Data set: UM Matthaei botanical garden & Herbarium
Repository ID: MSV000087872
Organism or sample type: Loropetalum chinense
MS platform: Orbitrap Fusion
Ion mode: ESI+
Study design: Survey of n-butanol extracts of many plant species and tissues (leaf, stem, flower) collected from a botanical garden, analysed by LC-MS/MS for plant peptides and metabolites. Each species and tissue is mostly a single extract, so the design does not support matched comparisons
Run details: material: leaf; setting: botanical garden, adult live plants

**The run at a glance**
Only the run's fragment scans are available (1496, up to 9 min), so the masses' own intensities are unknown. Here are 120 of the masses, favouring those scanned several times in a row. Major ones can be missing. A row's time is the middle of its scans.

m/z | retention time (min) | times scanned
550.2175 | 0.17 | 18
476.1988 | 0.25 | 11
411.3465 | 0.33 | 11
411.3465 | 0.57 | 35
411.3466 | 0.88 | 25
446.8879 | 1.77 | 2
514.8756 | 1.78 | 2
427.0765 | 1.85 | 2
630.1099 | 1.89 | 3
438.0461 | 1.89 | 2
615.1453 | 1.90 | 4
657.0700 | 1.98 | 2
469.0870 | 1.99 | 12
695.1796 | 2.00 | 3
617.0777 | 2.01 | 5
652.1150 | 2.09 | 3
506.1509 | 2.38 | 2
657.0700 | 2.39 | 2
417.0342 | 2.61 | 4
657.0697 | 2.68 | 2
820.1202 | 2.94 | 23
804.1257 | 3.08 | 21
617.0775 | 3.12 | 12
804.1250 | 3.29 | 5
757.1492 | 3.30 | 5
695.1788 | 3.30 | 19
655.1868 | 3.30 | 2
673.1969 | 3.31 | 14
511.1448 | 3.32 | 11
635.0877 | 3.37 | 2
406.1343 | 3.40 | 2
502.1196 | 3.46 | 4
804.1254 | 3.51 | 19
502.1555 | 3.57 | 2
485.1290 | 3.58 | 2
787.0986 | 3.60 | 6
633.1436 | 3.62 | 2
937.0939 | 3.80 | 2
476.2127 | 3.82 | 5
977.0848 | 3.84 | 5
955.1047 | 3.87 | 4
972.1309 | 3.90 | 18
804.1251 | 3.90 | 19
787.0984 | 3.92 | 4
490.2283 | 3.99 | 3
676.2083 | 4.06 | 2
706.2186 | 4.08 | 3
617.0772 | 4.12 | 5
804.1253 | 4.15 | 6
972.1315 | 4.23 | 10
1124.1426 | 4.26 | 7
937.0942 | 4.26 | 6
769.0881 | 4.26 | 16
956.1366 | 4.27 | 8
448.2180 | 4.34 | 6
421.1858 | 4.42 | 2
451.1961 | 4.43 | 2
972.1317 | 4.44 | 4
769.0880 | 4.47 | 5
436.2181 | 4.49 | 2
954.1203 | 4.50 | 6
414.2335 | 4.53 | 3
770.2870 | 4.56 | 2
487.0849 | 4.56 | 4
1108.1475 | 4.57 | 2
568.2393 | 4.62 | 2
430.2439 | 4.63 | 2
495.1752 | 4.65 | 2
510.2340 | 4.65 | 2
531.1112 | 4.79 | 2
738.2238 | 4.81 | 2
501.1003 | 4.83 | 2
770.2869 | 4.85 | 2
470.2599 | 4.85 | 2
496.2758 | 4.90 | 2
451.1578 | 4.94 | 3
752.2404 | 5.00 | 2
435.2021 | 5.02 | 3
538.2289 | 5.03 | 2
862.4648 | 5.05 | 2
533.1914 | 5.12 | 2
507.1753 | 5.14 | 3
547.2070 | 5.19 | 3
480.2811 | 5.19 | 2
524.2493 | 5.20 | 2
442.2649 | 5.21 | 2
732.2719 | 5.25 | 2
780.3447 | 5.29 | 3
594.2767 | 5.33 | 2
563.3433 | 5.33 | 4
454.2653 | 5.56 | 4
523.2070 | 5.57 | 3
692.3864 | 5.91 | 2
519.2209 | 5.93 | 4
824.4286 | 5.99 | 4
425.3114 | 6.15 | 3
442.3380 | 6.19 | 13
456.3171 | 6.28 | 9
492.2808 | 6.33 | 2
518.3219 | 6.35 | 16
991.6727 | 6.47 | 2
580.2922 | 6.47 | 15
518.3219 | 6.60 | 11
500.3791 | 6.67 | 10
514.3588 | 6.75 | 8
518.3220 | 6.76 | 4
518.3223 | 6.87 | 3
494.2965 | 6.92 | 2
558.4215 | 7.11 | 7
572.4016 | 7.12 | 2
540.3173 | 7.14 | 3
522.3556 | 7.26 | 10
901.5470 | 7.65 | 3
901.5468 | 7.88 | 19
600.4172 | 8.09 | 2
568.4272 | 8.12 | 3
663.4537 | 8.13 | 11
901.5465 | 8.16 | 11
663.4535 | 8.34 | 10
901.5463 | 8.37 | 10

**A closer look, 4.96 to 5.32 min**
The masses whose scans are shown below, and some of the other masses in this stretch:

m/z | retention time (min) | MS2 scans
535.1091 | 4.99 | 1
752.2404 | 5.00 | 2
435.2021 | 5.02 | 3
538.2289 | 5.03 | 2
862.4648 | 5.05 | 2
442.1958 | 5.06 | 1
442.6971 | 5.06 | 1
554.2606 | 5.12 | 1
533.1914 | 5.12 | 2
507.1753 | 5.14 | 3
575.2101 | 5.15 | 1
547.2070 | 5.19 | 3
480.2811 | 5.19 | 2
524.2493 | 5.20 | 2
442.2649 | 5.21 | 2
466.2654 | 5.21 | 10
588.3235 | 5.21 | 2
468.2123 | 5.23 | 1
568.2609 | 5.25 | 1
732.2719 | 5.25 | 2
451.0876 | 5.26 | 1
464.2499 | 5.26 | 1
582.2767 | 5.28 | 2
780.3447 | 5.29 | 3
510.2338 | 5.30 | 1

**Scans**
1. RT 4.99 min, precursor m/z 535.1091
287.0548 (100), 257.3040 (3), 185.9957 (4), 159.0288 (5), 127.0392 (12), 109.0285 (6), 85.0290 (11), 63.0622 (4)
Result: Ion formula C24H23O14+; adduct and structure open. (p = 1.00).
Annotated peaks:
- 287.0548: C15H11O6+
- 159.0288: C6H7O5+
- 127.0392: C6H7O3+
- 109.0285: C6H5O2+
- 85.0290: C4H5O2+

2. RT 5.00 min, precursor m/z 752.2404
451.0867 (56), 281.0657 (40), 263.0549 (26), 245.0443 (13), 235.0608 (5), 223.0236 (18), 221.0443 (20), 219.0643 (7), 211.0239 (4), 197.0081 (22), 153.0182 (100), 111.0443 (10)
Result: Candidate ion formulas, none certain: C34H42NO18+, score 0.90. Assuming C34H42NO18+: assigned ions: 451.0867 C20H19O12+, 281.0657 C13H13O7+, 263.0549 C13H11O6+, 245.0443 C13H9O5+, 235.0608 C12H11O5+, 223.0236 C10H7O6+, 221.0443 C11H9O5+, 211.0239 C9H7O6+, 197.0081 C8H5O6+, 153.0182 C7H5O4+, 111.0443 C6H7O2+. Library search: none.

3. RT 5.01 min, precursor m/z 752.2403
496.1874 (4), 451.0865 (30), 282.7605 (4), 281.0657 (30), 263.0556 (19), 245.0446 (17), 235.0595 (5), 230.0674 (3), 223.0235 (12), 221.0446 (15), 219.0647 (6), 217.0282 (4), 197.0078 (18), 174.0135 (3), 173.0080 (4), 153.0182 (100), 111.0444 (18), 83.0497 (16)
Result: Low-mass fragments fit 111.0444 C6H7O2+, 83.0497 C5H7O+. Formula: undetermined. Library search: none.

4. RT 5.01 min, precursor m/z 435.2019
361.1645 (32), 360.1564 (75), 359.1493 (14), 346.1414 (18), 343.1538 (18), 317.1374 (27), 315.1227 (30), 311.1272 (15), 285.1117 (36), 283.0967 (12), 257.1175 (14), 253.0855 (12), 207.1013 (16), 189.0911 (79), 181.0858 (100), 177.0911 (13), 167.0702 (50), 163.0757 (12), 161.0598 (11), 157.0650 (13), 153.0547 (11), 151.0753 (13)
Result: Ion formula C23H31O8+; adduct and structure open. (p = 0.99).
Annotated peaks:
- 361.1645: C20H25O6+
- 360.1564: C20H24O6+•
- 359.1493: C20H23O6+
- 346.1414: C19H22O6+•
- 343.1538: C20H23O5+
- 315.1227: C18H19O5+
- 285.1117: C17H17O4+
- 257.1175: C16H17O3+
- 207.1013: C12H15O3+
- 189.0911: C12H13O2+
- 181.0858: C10H13O3+
- 177.0911: C11H13O2+
- 167.0702: C9H11O3+
- 163.0757: C10H11O2+
- 161.0598: C10H9O2+
- 157.0650: C11H9O+
- 153.0547: C8H9O3+
- 151.0753: C9H11O2+

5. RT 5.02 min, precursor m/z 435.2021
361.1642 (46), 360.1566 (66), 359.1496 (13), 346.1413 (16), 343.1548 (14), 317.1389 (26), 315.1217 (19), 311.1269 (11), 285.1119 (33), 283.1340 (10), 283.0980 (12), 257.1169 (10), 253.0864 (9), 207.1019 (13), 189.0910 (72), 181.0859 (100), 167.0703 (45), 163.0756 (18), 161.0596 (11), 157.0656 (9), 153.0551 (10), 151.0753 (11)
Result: Ion formula C23H31O8+; adduct and structure open. (p = 0.99).
Annotated peaks:
- 361.1642: C20H25O6+
- 360.1566: C20H24O6+•
- 359.1496: C20H23O6+
- 346.1413: C19H22O6+•
- 343.1548: C20H23O5+
- 317.1389: C18H21O5+
- 285.1119: C17H17O4+
- 283.1340: C18H19O3+
- 257.1169: C16H17O3+
- 207.1019: C12H15O3+
- 189.0910: C12H13O2+
- 181.0859: C10H13O3+
- 167.0703: C9H11O3+
- 163.0756: C10H11O2+
- 161.0596: C10H9O2+
- 157.0656: C11H9O+
- 153.0551: C8H9O3+
- 151.0753: C9H11O2+

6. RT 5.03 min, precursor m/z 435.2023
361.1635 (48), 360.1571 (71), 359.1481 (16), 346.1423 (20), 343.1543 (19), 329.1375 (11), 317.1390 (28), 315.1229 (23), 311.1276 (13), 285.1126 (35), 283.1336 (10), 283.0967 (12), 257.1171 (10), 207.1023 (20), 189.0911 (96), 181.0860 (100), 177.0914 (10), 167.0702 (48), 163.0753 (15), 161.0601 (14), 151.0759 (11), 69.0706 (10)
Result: Ion formula C23H31O8+; adduct and structure open. (p = 0.99).
Annotated peaks:
- 360.1571: C20H24O6+•
- 346.1423: C19H22O6+•
- 343.1543: C20H23O5+
- 317.1390: C18H21O5+
- 315.1229: C18H19O5+
- 285.1126: C17H17O4+
- 283.1336: C18H19O3+
- 257.1171: C16H17O3+
- 207.1023: C12H15O3+
- 189.0911: C12H13O2+
- 181.0860: C10H13O3+
- 177.0914: C11H13O2+
- 167.0702: C9H11O3+
- 163.0753: C10H11O2+
- 161.0601: C10H9O2+
- 151.0759: C9H11O2+
- 69.0706: C5H9+

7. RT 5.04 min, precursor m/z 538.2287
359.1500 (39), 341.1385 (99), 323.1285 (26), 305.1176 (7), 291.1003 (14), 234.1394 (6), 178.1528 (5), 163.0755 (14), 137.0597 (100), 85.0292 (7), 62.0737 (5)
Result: [M+NH4]+ of C26H32O11; a weak lead is Matairesinoside, COc1cc(CC2COC(=O)C2Cc2ccc(OC3OC(CO)C(O)C(O)C3O)c(OC)c2)ccc1O or something close to it. (p = 0.52).
Annotated peaks:
- 359.1500: C20H23O6+
- 341.1385: C20H21O5+
- 163.0755: C10H11O2+
- 137.0597: C8H9O2+
- 85.0292: C4H5O2+

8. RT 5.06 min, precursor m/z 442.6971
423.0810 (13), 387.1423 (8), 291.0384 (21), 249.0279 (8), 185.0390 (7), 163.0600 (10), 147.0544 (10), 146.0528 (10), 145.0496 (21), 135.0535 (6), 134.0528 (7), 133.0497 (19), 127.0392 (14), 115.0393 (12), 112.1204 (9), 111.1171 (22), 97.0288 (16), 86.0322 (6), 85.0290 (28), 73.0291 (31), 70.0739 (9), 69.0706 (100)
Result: Low-mass fragments fit 163.0600 C6H11O5+, 145.0496 C6H9O4+, 133.0497 C5H9O4+, 127.0392 C6H7O3+, 115.0393 C5H7O3+, 111.1171 C8H15+, 97.0288 C5H5O2+, 85.0290 C4H5O2+. Formula: undetermined. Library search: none.

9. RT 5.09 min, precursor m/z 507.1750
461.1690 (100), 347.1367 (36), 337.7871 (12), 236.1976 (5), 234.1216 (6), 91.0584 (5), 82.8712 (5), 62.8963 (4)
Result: Ion formula probably C27H27N2O8+. This ion alone may not settle the call.

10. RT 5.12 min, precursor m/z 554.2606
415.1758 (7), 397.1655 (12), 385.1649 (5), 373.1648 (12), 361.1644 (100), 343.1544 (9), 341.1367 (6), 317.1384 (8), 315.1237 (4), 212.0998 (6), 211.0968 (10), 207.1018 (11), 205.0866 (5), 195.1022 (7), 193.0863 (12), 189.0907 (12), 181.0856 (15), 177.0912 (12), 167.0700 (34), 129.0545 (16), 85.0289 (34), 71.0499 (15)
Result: C27H40NO11+; most likely C27H36O11 as [M+NH4]+. No structure assigned. (p = 0.97).
Annotated peaks:
- 373.1648: C21H25O6+
- 361.1644: C20H25O6+
- 343.1544: C20H23O5+
- 317.1384: C18H21O5+
- 315.1237: C18H19O5+
- 211.0968: C11H15O4+
- 207.1018: C12H15O3+
- 205.0866: C12H13O3+
- 195.1022: C11H15O3+
- 193.0863: C11H13O3+
- 189.0907: C12H13O2+
- 181.0856: C10H13O3+
- 177.0912: C11H13O2+
- 167.0700: C9H11O3+
- 129.0545: C6H9O3+
- 85.0289: C4H5O2+
- 71.0499: C4H7O+
Candidates for C27H36O11 [M+NH4]+, with the chance of each:
- COc1cc(C2Oc3c(OC)cc(CCCO)cc3C2COC2OC(C)C(O)C(O)C2O)cc(OC)c1O, p=0.15
- COc1cc(C2Oc3c(OC)cc(CCCO)cc3C2CO)cc(OC)c1OC1OC(C)C(O)C(O)C1O (in silico), p=0.03
- other, p=0.82

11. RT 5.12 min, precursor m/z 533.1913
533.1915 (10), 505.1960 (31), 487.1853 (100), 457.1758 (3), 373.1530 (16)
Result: Mass differences fit CO to 505.1960, CH2O2 to 487.1853. Formula: undetermined. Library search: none.

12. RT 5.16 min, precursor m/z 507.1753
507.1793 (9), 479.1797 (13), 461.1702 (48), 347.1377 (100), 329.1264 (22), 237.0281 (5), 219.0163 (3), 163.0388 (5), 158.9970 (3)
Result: Mass differences fit CO to 479.1797, CH2O2 to 461.1702. Formula: undetermined. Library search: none.

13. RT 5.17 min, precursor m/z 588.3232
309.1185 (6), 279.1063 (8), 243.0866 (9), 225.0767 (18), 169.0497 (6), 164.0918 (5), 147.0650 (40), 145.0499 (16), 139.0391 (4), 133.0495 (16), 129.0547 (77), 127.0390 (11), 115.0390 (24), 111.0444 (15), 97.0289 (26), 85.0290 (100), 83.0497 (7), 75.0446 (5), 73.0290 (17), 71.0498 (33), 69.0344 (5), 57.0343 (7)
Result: C25H50NO14+; most likely C25H46O14 as [M+NH4]+. No structure assigned. (p = 0.95).
Annotated peaks:
- 309.1185: C12H21O9+
- 243.0866: C11H15O6+
- 225.0767: C11H13O5+
- 169.0497: C8H9O4+
- 164.0918: C6H14NO4+
- 147.0650: C6H11O4+
- 145.0499: C6H9O4+
- 139.0391: C7H7O3+
- 133.0495: C5H9O4+
- 129.0547: C6H9O3+
- 127.0390: C6H7O3+
- 115.0390: C5H7O3+
- 111.0444: C6H7O2+
- 97.0289: C5H5O2+
- 85.0290: C4H5O2+
- 83.0497: C5H7O+
- 75.0446: C3H7O2+
- 73.0290: C3H5O2+
- 71.0498: C4H7O+
- 69.0344: C4H5O+
- 57.0343: C3H5O+

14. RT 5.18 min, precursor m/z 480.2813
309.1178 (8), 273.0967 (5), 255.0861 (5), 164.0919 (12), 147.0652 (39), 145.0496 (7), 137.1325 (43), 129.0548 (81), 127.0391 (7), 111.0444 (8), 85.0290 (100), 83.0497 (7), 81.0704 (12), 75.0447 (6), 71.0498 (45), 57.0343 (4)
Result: C22H42NO10+; most likely C22H38O10 as [M+NH4]+. No structure assigned. (p = 0.99).
Annotated peaks:
- 309.1178: C12H21O9+
- 255.0861: C12H15O6+
- 164.0919: C6H14NO4+
- 147.0652: C6H11O4+
- 145.0496: C6H9O4+
- 137.1325: C10H17+
- 129.0548: C6H9O3+
- 127.0391: C6H7O3+
- 111.0444: C6H7O2+
- 85.0290: C4H5O2+
- 83.0497: C5H7O+
- 81.0704: C6H9+
- 75.0447: C3H7O2+
- 71.0498: C4H7O+
- 57.0343: C3H5O+

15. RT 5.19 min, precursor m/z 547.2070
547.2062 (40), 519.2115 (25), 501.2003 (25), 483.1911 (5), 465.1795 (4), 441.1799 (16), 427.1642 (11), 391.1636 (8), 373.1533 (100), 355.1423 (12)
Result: Mass differences fit CO to 519.2115. Candidate ion formulas, none certain: C28H32N2NaO8+, score 0.10. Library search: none.

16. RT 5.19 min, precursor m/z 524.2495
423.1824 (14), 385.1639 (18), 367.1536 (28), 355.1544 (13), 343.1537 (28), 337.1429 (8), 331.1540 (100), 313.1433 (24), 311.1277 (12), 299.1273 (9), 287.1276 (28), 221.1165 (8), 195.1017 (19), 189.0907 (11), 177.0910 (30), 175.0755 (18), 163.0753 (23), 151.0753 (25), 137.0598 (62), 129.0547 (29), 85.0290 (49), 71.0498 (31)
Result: Tentative: Icariside E4 (C26H34O10, [M+NH4]+), COc1cc(C2Oc3c(OC)cc(CCCO)cc3C2CO)ccc1OC1OC(C)C(O)C(O)C1O, or a close isomer.
Annotated peaks:
- 343.1537: C20H23O5+
- 331.1540: C19H23O5+
- 313.1433: C19H21O4+
- 287.1276: C17H19O4+
- 195.1017: C11H15O3+
- 177.0910: C11H13O2+
- 175.0755: C11H11O2+
- 163.0753: C10H11O2+
- 151.0753: C9H11O2+
- 137.0598: C8H9O2+
- 129.0547: C6H9O3+
- 85.0290: C4H5O2+
- 71.0498: C4H7O+

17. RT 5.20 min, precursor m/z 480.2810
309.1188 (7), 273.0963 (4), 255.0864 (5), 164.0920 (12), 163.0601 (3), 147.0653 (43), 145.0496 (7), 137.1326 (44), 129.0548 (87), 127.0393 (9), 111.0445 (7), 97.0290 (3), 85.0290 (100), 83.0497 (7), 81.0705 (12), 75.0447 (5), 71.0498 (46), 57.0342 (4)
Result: C22H42NO10+; most likely C22H38O10 as [M+NH4]+. No structure assigned. (p = 0.99). Class: Prenol lipids.
Annotated peaks:
- 309.1188: C12H21O9+
- 255.0864: C12H15O6+
- 164.0920: C6H14NO4+
- 147.0653: C6H11O4+
- 145.0496: C6H9O4+
- 137.1326: C10H17+
- 129.0548: C6H9O3+
- 127.0393: C6H7O3+
- 111.0445: C6H7O2+
- 85.0290: C4H5O2+
- 83.0497: C5H7O+
- 81.0705: C6H9+
- 75.0447: C3H7O2+
- 71.0498: C4H7O+
- 57.0342: C3H5O+

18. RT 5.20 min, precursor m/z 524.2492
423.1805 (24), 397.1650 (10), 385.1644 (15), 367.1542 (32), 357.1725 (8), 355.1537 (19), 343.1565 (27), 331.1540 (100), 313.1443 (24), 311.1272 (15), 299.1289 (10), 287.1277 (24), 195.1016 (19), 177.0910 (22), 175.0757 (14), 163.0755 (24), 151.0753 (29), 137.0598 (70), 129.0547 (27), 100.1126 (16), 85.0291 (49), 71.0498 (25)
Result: Ion formula C26H38NO10+; adduct and structure open. (p = 1.00).
Annotated peaks:
- 423.1805: C25H27O6+
- 397.1650: C23H25O6+
- 343.1565: C23H21NO2+•
- 331.1540: C19H23O5+
- 313.1443: C19H21O4+
- 299.1289: C18H19O4+
- 287.1277: C17H19O4+
- 195.1016: C11H15O3+
- 177.0910: C11H13O2+
- 175.0757: C11H11O2+
- 163.0755: C10H11O2+
- 151.0753: C9H11O2+
- 137.0598: C8H9O2+
- 129.0547: C6H9O3+
- 85.0291: C4H5O2+
- 71.0498: C4H7O+

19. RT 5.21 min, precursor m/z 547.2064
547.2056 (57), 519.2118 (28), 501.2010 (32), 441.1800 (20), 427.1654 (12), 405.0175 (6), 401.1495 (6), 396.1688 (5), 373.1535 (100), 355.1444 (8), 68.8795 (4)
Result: Mass differences fit CO to 519.2118, CH2O2 to 501.2010. Formula: undetermined. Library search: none.

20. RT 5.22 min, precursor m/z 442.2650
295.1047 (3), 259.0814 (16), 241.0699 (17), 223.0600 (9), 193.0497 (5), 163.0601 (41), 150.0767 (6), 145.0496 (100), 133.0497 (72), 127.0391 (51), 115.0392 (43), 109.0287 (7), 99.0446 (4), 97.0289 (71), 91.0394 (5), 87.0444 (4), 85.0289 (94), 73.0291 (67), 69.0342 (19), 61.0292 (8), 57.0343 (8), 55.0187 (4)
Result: [M+NH4]+, C19H36O10, CCCCCCCCOC1OC(COC2OCC(O)C(O)C2O)C(O)C(O)C1O, 2-octoxy-6-[[(2S,3R,4S,5R)-3,4,5-trihydroxyoxan-2-yl]oxymethyl]oxane-3,4,5-triol [level 2] Regioisomers cannot be ruled out by MS2.
Annotated peaks:
- 223.0600: C11H11O5+
- 193.0497: C10H9O4+
- 163.0601: C6H11O5+
- 150.0767: C5H12NO4+
- 145.0496: C6H9O4+
- 133.0497: C5H9O4+
- 127.0391: C6H7O3+
- 115.0392: C5H7O3+
- 109.0287: C6H5O2+
- 99.0446: C5H7O2+
- 97.0289: C5H5O2+
- 91.0394: C3H7O3+
- 87.0444: C4H7O2+
- 85.0289: C4H5O2+
- 73.0291: C3H5O2+
- 69.0342: C4H5O+
- 61.0292: C2H5O2+
- 57.0343: C3H5O+
- 55.0187: C3H3O+

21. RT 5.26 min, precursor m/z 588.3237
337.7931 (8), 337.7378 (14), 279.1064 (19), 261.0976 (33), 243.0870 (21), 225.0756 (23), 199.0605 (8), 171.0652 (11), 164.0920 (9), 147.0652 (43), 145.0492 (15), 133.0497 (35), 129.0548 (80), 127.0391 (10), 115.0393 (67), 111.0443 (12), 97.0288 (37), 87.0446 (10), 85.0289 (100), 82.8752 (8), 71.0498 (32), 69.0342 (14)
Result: C25H50NO14+; most likely C25H46O14 as [M+NH4]+. No structure assigned. (p = 0.94).
Annotated peaks:
- 261.0976: C11H17O7+
- 243.0870: C11H15O6+
- 225.0756: C11H13O5+
- 199.0605: C9H11O5+
- 171.0652: C8H11O4+
- 164.0920: C6H14NO4+
- 147.0652: C6H11O4+
- 145.0492: C6H9O4+
- 133.0497: C5H9O4+
- 129.0548: C6H9O3+
- 127.0391: C6H7O3+
- 115.0393: C5H7O3+
- 111.0443: C6H7O2+
- 97.0288: C5H5O2+
- 87.0446: C4H7O2+
- 85.0289: C4H5O2+
- 71.0498: C4H7O+
- 69.0342: C4H5O+

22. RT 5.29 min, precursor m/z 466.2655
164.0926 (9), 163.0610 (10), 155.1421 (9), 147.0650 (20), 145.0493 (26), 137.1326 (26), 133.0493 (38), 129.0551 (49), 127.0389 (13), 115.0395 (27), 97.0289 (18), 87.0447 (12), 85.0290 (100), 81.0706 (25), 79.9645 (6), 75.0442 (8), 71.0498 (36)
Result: C21H40NO10+; most likely C21H36O10 as [M+NH4]+. No structure assigned. (p = 0.91).
Annotated peaks:
- 164.0926: C6H14NO4+
- 163.0610: C6H11O5+
- 147.0650: C6H11O4+
- 145.0493: C6H9O4+
- 137.1326: C10H17+
- 133.0493: C5H9O4+
- 129.0551: C6H9O3+
- 127.0389: C6H7O3+
- 115.0395: C5H7O3+
- 97.0289: C5H5O2+
- 87.0447: C4H7O2+
- 85.0290: C4H5O2+
- 81.0706: C6H9+
- 75.0442: C3H7O2+
- 71.0498: C4H7O+

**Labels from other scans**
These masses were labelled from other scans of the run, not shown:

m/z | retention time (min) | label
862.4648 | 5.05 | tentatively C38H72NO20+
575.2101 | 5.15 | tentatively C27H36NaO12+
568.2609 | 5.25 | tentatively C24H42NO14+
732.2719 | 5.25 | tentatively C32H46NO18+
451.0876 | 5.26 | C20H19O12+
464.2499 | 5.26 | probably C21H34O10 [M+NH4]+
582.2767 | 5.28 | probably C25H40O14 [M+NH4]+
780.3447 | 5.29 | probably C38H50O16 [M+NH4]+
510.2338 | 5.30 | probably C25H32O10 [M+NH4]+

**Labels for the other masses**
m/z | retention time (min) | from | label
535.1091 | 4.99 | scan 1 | C24H23O14+
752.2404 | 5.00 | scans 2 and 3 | not assigned
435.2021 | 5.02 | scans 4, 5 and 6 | C23H31O8+
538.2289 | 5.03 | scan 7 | tentatively Matairesinoside or an isomer, C26H32O11 [M+NH4]+
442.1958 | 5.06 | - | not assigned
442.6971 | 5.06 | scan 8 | not assigned
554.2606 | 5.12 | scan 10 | probably C27H36O11 [M+NH4]+
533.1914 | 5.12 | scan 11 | not assigned
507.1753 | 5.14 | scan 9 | tentatively C27H27N2O8+
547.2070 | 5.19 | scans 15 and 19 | not assigned
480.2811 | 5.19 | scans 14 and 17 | probably C22H38O10 [M+NH4]+
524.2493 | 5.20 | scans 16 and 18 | tentatively Icariside E4 or an isomer, C26H34O10 [M+NH4]+
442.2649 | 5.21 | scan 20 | putatively 2-octoxy-6-[[(2S,3R,4S,5R)-3,4,5-trihydroxyoxan-2-yl]oxymethyl]oxane-3,4,5-triol or an isomer, C19H36O10 [M+NH4]+
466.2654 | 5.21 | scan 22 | probably C21H36O10 [M+NH4]+
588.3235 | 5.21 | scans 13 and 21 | probably C25H46O14 [M+NH4]+
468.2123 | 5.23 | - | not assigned